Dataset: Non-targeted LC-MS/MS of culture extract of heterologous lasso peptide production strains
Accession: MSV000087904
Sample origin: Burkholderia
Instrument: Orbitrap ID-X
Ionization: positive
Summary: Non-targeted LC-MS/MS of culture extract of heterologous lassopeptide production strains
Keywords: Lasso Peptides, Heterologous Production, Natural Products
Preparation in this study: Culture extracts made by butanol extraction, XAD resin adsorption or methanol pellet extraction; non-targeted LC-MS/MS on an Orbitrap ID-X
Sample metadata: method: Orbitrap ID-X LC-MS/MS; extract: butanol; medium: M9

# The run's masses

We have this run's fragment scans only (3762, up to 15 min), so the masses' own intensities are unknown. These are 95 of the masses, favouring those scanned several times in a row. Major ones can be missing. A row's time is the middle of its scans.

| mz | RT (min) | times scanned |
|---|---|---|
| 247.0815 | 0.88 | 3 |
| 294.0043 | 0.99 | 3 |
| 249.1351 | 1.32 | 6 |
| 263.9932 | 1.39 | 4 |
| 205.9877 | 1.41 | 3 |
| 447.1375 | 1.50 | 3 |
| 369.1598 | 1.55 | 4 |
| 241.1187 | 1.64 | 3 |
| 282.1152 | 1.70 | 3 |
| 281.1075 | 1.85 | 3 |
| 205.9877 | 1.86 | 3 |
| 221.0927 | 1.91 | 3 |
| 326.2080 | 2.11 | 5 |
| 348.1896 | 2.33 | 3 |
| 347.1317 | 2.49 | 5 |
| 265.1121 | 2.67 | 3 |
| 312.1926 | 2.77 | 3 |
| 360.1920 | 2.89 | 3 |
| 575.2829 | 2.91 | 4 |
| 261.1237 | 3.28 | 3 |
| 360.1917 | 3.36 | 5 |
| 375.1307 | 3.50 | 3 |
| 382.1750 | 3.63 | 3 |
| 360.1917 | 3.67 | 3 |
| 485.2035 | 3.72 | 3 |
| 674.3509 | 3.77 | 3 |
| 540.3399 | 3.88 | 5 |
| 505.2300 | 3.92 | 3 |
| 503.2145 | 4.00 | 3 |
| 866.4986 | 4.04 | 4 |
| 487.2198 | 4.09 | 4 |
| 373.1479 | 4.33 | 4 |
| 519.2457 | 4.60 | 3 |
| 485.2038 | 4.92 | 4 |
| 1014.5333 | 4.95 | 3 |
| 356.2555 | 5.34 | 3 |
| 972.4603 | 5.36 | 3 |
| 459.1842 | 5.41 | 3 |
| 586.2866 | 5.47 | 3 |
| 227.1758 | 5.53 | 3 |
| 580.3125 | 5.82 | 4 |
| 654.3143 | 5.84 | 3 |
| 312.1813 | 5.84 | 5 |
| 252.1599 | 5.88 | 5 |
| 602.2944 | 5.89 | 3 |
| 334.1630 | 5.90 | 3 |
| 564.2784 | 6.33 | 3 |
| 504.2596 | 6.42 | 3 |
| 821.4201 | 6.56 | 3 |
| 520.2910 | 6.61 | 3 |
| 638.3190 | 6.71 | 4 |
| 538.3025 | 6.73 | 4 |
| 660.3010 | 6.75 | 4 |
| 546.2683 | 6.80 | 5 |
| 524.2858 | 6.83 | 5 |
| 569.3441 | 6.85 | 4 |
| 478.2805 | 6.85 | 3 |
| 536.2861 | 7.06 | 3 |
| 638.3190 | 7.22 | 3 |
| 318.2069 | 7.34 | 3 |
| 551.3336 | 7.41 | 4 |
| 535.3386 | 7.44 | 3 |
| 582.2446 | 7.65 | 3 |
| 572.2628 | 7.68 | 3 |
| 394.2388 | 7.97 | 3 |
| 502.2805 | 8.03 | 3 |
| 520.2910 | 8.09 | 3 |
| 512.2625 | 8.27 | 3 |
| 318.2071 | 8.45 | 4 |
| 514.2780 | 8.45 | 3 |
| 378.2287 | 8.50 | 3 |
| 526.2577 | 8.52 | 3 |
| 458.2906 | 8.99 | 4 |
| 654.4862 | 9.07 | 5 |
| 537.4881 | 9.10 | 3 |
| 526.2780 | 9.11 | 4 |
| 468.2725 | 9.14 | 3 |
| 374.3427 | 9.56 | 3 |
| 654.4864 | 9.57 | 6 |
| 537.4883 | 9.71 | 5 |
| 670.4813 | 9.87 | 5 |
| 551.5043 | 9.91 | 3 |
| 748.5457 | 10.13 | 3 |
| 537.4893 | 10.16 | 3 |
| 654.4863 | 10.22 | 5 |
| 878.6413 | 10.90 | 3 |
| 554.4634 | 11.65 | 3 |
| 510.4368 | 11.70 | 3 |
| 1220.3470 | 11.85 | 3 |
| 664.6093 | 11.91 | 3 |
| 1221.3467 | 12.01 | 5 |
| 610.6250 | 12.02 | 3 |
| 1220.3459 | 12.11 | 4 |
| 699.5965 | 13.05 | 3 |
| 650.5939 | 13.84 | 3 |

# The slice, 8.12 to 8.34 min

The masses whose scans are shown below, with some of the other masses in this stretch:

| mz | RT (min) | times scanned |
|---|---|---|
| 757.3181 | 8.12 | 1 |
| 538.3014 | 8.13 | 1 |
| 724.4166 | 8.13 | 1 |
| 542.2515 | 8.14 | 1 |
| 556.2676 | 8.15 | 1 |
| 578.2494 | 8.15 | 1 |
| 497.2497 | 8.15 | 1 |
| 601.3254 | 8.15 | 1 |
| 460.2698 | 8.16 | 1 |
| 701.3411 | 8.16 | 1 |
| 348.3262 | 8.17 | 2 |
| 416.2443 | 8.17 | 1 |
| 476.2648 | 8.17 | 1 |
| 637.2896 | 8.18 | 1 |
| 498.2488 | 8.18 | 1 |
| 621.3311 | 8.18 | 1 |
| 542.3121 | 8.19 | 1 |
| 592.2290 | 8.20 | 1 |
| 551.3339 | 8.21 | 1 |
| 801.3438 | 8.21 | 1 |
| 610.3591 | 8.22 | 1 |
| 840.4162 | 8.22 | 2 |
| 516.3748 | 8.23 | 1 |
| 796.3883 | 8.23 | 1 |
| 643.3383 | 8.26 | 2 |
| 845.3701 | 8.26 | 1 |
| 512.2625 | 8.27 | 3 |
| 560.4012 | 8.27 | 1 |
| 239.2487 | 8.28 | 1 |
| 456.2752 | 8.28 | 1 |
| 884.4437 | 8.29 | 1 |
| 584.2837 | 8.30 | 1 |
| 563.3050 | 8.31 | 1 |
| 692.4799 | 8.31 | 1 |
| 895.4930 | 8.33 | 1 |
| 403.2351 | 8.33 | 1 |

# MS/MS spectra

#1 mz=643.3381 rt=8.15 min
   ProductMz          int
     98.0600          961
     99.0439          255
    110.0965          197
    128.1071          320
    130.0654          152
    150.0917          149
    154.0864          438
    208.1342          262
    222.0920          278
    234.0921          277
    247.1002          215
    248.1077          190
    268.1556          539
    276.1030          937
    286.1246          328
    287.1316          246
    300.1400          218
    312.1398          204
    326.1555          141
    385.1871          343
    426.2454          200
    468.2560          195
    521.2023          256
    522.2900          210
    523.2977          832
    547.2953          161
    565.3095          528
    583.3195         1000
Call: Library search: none. No confident formula. Fragments with one fitting formula: 154.0864 C8H12NO2+, 150.0917 C9H12NO+, 130.0654 C9H8N+, 128.1071 C7H14NO+, 110.0965 C7H12N+, 99.0439 C5H7O2+, 98.0600 C5H8NO+. Commonly read as 130.0654 (indole methylene), though other structures fit.

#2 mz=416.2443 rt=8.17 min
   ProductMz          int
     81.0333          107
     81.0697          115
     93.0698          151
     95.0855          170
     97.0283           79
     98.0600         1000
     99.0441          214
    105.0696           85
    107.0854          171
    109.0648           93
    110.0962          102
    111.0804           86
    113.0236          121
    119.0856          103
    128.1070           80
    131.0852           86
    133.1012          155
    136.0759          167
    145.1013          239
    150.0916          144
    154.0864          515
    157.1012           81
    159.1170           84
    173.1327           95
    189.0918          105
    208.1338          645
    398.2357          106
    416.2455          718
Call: Ion formula probably C24H34NO5+.
Annotated peaks:
- 416.2455: C24H34NO5+ (precursor)
- 208.1338: C12H18NO2+
- 189.0918: C12H13O2+
- 173.1327: C13H17+
- 159.1170: C12H15+
- 157.1012: C12H13+
- 154.0864: C8H12NO2+
- 150.0916: C9H12NO+
- 145.1013: C11H13+
- 136.0759: C8H10NO+
- 133.1012: C10H13+
- 131.0852: C10H11+
- 128.1070: C7H14NO+
- 119.0856: C9H11+
- 113.0236: C5H5O3+
- 111.0804: C7H11O+
- 110.0962: C7H12N+
- 109.0648: C7H9O+
- 107.0854: C8H11+
- 105.0696: C8H9+
- 99.0441: C5H7O2+
- 98.0600: C5H8NO+
- 97.0283: C5H5O2+
- 95.0855: C7H11+
- 93.0698: C7H9+
- 81.0697: C6H9+
- 81.0333: C5H5O+

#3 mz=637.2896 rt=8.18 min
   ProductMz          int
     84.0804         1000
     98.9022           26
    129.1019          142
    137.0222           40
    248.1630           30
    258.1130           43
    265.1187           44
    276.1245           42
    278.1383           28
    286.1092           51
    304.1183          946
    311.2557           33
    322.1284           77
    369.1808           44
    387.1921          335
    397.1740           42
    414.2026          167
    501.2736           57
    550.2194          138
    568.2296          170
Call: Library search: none. No confident formula. Fragments with one fitting formula: 129.1019 C6H13N2O+, 84.0804 C5H10N+. Commonly read as 84.0804 (lysine or pipecolate immonium), though other structures fit.

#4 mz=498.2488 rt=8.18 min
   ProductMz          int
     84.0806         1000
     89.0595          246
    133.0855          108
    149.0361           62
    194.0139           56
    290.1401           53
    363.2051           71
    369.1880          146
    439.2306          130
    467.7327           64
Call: Likely formula C26H37NO7 ([M+Na]+, ion C26H37NNaO7+). This ion alone may not settle the call.
Annotated peaks:
- 369.1880: C17H30NaO7+
- 84.0806: C5H10N+

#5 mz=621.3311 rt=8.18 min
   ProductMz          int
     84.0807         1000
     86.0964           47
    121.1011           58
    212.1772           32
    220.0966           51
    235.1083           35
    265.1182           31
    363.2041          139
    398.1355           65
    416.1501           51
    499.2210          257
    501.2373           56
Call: Ion formula probably C35H41N8O3+.
Annotated peaks:
- 501.2373: C26H29N8O3+
- 499.2210: C26H27N8O3+
- 416.1501: C26H18N5O+
- 398.1355: C21H16N7O2+
- 363.2041: C19H23N8+
- 220.0966: C12H14NO3+
- 121.1011: C9H13+
- 86.0964: C5H12N+
- 84.0807: C5H10N+

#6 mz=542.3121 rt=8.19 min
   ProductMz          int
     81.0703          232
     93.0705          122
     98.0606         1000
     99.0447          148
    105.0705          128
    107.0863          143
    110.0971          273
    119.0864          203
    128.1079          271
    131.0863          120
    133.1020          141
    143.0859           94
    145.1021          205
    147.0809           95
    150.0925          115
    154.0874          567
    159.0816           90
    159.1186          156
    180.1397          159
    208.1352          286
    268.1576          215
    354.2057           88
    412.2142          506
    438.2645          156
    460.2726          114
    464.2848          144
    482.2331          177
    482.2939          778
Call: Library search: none. No confident formula. Fragments with one fitting formula: 143.0859 C11H11+, 98.0606 C5H8NO+, 93.0705 C7H9+, 81.0703 C6H9+.

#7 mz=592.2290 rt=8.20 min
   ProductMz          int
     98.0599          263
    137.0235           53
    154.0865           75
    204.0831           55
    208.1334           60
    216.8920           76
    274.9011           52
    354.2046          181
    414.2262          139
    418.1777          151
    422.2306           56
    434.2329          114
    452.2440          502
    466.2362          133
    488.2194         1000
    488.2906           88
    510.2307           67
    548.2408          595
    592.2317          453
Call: Likely formula C28H40ClNO9 ([M+Na]+, ion C28H40ClNNaO9+). This ion alone may not settle the call.
Annotated peaks:
- 592.2317: C28H40ClNNaO9+ (precursor)
- 488.2194: C27H35ClNO5+
- 466.2362: C25H37ClNO5+
- 452.2440: C27H34NO5+
- 434.2329: C27H32NO4+
- 418.1777: C23H29ClNO4+
- 208.1334: C12H18NO2+
- 154.0865: C8H12NO2+
- 137.0235: C7H5O3+
- 98.0599: C5H8NO+

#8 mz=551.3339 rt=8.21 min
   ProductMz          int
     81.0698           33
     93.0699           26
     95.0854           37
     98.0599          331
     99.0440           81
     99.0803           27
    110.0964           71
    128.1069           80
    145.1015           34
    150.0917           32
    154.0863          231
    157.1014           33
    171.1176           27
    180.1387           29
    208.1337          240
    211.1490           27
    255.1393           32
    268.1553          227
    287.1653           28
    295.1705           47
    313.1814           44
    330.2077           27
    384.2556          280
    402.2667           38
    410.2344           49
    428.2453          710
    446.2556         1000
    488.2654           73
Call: Likely formula C29H43NO8 ([M+NH4]+, ion C29H47N2O8+).
Annotated peaks:
- 488.2654: C27H38NO7+
- 446.2556: C28H34N2O3+•
- 384.2556: C27H32N2+•
- 268.1553: C14H22NO4+
- 208.1337: C12H18NO2+
- 154.0863: C8H12NO2+
- 128.1069: C7H14NO+
- 110.0964: C7H12N+
- 99.0440: C5H7O2+
- 98.0599: C5H8NO+

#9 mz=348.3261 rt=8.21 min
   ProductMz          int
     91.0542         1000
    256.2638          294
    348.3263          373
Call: Likely formula C23H42NO ([M]+, ion C23H42NO+). Likely class: Benzene and substituted derivatives.
Annotated peaks:
- 348.3263: C23H42NO+ (precursor)
- 256.2638: C16H34NO+ (loss of C7H8)
- 91.0542: C7H7+
Candidates for C23H42NO [M]+, with the chance of each:
- CCCCCCCCCCCCC(O)C[N+](C)(C)Cc1ccccc1 (in silico): 16%
- none of these: 84%

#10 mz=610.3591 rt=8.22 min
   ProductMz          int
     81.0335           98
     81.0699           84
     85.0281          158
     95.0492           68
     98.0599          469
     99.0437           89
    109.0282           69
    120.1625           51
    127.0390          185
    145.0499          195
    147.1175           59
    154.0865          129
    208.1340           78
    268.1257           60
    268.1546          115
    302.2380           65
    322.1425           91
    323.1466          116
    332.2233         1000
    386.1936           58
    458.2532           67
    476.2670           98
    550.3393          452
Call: The ion is C32H52NO10+.
Annotated peaks:
- 550.3393: C30H48NO8+ (loss of C2H4O2)
- 332.2233: C20H30NO3+
- 322.1425: C20H20NO3+
- 268.1546: C14H22NO4+
- 208.1340: C12H18NO2+
- 154.0865: C8H12NO2+
- 147.1175: C11H15+
- 145.0499: C6H9O4+
- 127.0390: C6H7O3+
- 109.0282: C6H5O2+
- 99.0437: C5H7O2+
- 98.0599: C5H8NO+
- 95.0492: C6H7O+
- 85.0281: C4H5O2+
- 81.0699: C6H9+
- 81.0335: C5H5O+

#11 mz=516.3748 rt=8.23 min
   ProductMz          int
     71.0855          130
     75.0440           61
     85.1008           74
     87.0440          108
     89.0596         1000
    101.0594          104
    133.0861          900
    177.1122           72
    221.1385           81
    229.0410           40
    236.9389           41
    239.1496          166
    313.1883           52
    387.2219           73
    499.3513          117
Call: Likely formula C24H50O10 ([M+NH4]+, ion C24H54NO10+). Likely class: Organooxygen compounds.
Annotated peaks:
- 387.2219: C16H35O10+
- 239.1496: C10H23O6+
- 221.1385: C10H21O5+
- 177.1122: C8H17O4+
- 133.0861: C6H13O3+
- 101.0594: C5H9O2+
- 89.0596: C4H9O2+
- 87.0440: C4H7O2+
- 85.1008: C6H13+
- 75.0440: C3H7O2+
- 71.0855: C5H11+
Candidates for C24H50O10 [M+NH4]+, with the chance of each:
- CCCCCCOCCOCCOCCOCCOCCOCCOCCOCCOCCO: 47%
- CCC(C)CCOCCOCCOCCOCCOCCOCCOCCOCCOCCO (in silico): 3%
- none of these: 50%

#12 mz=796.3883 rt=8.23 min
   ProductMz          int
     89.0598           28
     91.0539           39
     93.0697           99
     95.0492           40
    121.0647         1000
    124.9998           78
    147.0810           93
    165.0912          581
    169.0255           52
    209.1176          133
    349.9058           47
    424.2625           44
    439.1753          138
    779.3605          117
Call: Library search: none. No confident formula. Mass differences fit NH3 to 779.3605. Fragments with one fitting formula: 165.0912 C10H13O2+, 121.0647 C8H9O+, 93.0697 C7H9+.

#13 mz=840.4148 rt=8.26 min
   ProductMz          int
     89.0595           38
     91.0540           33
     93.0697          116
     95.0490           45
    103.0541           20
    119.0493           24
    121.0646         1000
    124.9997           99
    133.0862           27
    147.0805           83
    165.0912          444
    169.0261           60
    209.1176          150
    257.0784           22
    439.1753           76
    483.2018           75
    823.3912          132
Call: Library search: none. No confident formula. Fragments with one fitting formula: 165.0912 C10H13O2+, 121.0646 C8H9O+, 93.0697 C7H9+.

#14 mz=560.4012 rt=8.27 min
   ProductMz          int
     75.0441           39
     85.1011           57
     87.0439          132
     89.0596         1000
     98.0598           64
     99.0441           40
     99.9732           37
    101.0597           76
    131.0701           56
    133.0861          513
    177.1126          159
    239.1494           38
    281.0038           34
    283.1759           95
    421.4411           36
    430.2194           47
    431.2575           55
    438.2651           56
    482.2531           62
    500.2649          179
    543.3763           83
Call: Likely formula C26H54O11 ([M+NH4]+, ion C26H58NO11+). Likely class: Organooxygen compounds.
Annotated peaks:
- 283.1759: C12H27O7+
- 177.1126: C8H17O4+
- 133.0861: C6H13O3+
- 131.0701: C6H11O3+
- 101.0597: C5H9O2+
- 89.0596: C4H9O2+
- 87.0439: C4H7O2+
- 85.1011: C6H13+
Candidates for C26H54O11 [M+NH4]+, with the chance of each:
- CC(CO)OCC(C)OCC(C)OCC(C)OCC(C)OCC(C)OCCOCCOCCOCCO (in silico): 12%
- CC(O)COC(C)COC(C)COC(C)COC(C)COC(C)COCCOCCOCCOCCO (in silico): 4%
- none of these: 84%

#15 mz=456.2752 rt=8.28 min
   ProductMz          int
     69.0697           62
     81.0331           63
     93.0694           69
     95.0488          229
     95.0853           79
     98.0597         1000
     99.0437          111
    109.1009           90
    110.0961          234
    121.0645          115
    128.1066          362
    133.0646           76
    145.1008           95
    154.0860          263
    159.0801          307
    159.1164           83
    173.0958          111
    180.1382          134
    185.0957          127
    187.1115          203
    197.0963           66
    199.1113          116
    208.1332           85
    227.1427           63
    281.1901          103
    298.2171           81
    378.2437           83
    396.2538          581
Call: The ion is C27H38NO5+.
Annotated peaks:
- 396.2538: C25H34NO3+ (loss of C2H4O2)
- 378.2437: C25H32NO2+ (loss of C2H6O3)
- 298.2171: C20H28NO+
- 281.1901: C20H25O+
- 227.1427: C16H19O+
- 208.1332: C12H18NO2+
- 199.1113: C14H15O+
- 197.0963: C14H13O+
- 187.1115: C13H15O+
- 185.0957: C13H13O+
- 180.1382: C11H18NO+
- 173.0958: C12H13O+
- 159.1164: C12H15+
- 159.0801: C11H11O+
- 154.0860: C8H12NO2+
- 145.1008: C11H13+
- 133.0646: C9H9O+
- 128.1066: C7H14NO+
- 121.0645: C8H9O+
- 110.0961: C7H12N+
- 109.1009: C8H13+
- 99.0437: C5H7O2+
- 98.0597: C5H8NO+
- 95.0853: C7H11+
- 95.0488: C6H7O+
- 93.0694: C7H9+
- 81.0331: C5H5O+
- 69.0697: C5H9+

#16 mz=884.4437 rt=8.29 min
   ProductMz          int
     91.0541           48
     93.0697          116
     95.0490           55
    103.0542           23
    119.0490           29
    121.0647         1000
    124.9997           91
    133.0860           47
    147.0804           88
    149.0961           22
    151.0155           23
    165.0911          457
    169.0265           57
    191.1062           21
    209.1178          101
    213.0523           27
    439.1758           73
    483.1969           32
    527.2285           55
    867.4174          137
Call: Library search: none. No confident formula. Mass differences fit NH3 to 867.4174. Fragments with one fitting formula: 165.0911 C10H13O2+, 121.0647 C8H9O+, 95.0490 C6H7O+, 93.0697 C7H9+.

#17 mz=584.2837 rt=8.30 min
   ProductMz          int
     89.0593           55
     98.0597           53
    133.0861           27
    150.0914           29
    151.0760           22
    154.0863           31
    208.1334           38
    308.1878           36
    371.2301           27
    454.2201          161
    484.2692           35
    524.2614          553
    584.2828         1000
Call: Ion formula probably C30H43NNaO9+.
Annotated peaks:
- 584.2828: C30H43NNaO9+ (precursor)
- 524.2614: C28H39NNaO7+ (loss of C2H4O2)
- 484.2692: C28H38NO6+
- 454.2201: C24H33NNaO6+
- 208.1334: C12H18NO2+
- 154.0863: C8H12NO2+
- 151.0760: C9H11O2+
- 150.0914: C9H12NO+
- 133.0861: C6H13O3+
- 98.0597: C5H8NO+
- 89.0593: C4H9O2+
Candidates for C30H43NO9 [M+Na]+, with the chance of each:
- CC(=O)OC(C)C=CC(=O)NC1CC(C)C(CC=C(C)C=CC2OC(CC=CC(=O)O)CC3(CO3)C2O)OC1C (in silico): 10%
- none of these: 90%

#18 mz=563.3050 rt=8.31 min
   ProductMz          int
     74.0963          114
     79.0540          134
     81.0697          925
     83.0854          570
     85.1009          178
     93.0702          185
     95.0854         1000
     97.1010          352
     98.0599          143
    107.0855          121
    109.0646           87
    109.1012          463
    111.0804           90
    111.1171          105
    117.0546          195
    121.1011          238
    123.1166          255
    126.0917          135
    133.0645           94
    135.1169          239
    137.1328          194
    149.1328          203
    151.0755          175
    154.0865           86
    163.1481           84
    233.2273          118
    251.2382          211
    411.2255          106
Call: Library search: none. No confident formula. Fragments with one fitting formula: 163.1481 C12H19+, 154.0865 C8H12NO2+, 149.1328 C11H17+, 137.1328 C10H17+, 135.1169 C10H15+, 126.0917 C7H12NO+, 123.1166 C9H15+, 121.1011 C9H13+, 117.0546 C5H9O3+, 111.1171 C8H15+, 111.0804 C7H11O+, 109.1012 C8H13+, 109.0646 C7H9O+, 107.0855 C8H11+, 98.0599 C5H8NO+, 97.1010 C7H13+, 95.0854 C7H11+, 93.0702 C7H9+, 85.1009 C6H13+, 83.0854 C6H11+, 81.0697 C6H9+, 79.0540 C6H7+, 74.0963 C4H12N+.

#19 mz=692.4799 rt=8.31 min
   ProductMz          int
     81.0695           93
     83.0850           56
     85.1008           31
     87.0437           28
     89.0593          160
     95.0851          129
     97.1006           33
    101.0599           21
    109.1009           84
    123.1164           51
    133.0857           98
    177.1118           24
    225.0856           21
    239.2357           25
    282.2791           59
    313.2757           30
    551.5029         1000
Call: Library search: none. No confident formula. Fragments with one fitting formula: 133.0857 C6H13O3+, 123.1164 C9H15+, 109.1009 C8H13+, 95.0851 C7H11+, 89.0593 C4H9O2+, 83.0850 C6H11+, 81.0695 C6H9+. Commonly read as 89.0593 (polyethylene glycol unit), though other structures fit.

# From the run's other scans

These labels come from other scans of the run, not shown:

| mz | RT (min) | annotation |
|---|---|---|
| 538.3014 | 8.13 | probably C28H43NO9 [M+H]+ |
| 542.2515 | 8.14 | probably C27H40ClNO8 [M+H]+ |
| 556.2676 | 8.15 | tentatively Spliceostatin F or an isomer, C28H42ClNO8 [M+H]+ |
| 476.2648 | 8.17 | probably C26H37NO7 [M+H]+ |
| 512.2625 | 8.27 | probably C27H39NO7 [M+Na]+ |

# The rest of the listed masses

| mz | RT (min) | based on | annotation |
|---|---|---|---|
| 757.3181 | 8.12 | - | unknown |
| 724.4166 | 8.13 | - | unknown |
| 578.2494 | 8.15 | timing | probably [M+Na]+ of the molecule that gives 556.2676 (tentatively Spliceostatin F or an isomer) |
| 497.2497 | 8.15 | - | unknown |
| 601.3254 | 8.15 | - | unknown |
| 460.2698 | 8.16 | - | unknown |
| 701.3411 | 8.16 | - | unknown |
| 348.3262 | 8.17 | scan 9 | probably C23H42NO [M]+ |
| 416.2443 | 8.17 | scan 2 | tentatively C24H34NO5+ |
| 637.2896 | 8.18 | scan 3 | unknown |
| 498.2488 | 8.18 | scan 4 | probably C26H37NO7 [M+Na]+ |
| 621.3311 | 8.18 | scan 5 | tentatively C35H41N8O3+ |
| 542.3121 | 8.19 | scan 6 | unknown |
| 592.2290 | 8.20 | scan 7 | probably C28H40ClNO9 [M+Na]+ |
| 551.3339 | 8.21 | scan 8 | probably C29H43NO8 [M+NH4]+ |
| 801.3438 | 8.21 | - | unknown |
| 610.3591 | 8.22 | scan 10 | C32H52NO10+ |
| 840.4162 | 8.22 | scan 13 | unknown |
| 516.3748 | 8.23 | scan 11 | probably C24H50O10 [M+NH4]+ |
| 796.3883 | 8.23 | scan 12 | unknown |
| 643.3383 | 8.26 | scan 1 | unknown |
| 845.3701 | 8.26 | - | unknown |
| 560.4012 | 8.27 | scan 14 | probably C26H54O11 [M+NH4]+ |
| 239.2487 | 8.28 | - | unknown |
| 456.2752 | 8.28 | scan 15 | C27H38NO5+ |
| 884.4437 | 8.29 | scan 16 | unknown |
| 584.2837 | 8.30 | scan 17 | tentatively C30H43NNaO9+ |
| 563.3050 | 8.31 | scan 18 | unknown |
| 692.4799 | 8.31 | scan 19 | unknown |
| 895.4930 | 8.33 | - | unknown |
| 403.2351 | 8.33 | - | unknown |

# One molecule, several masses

- At 8.15 min, 2 masses probably come from one molecule, tentatively Spliceostatin F or an isomer (C28H42ClNO8): 556.2676 [M+H]+ and 578.2494 [M+Na]+.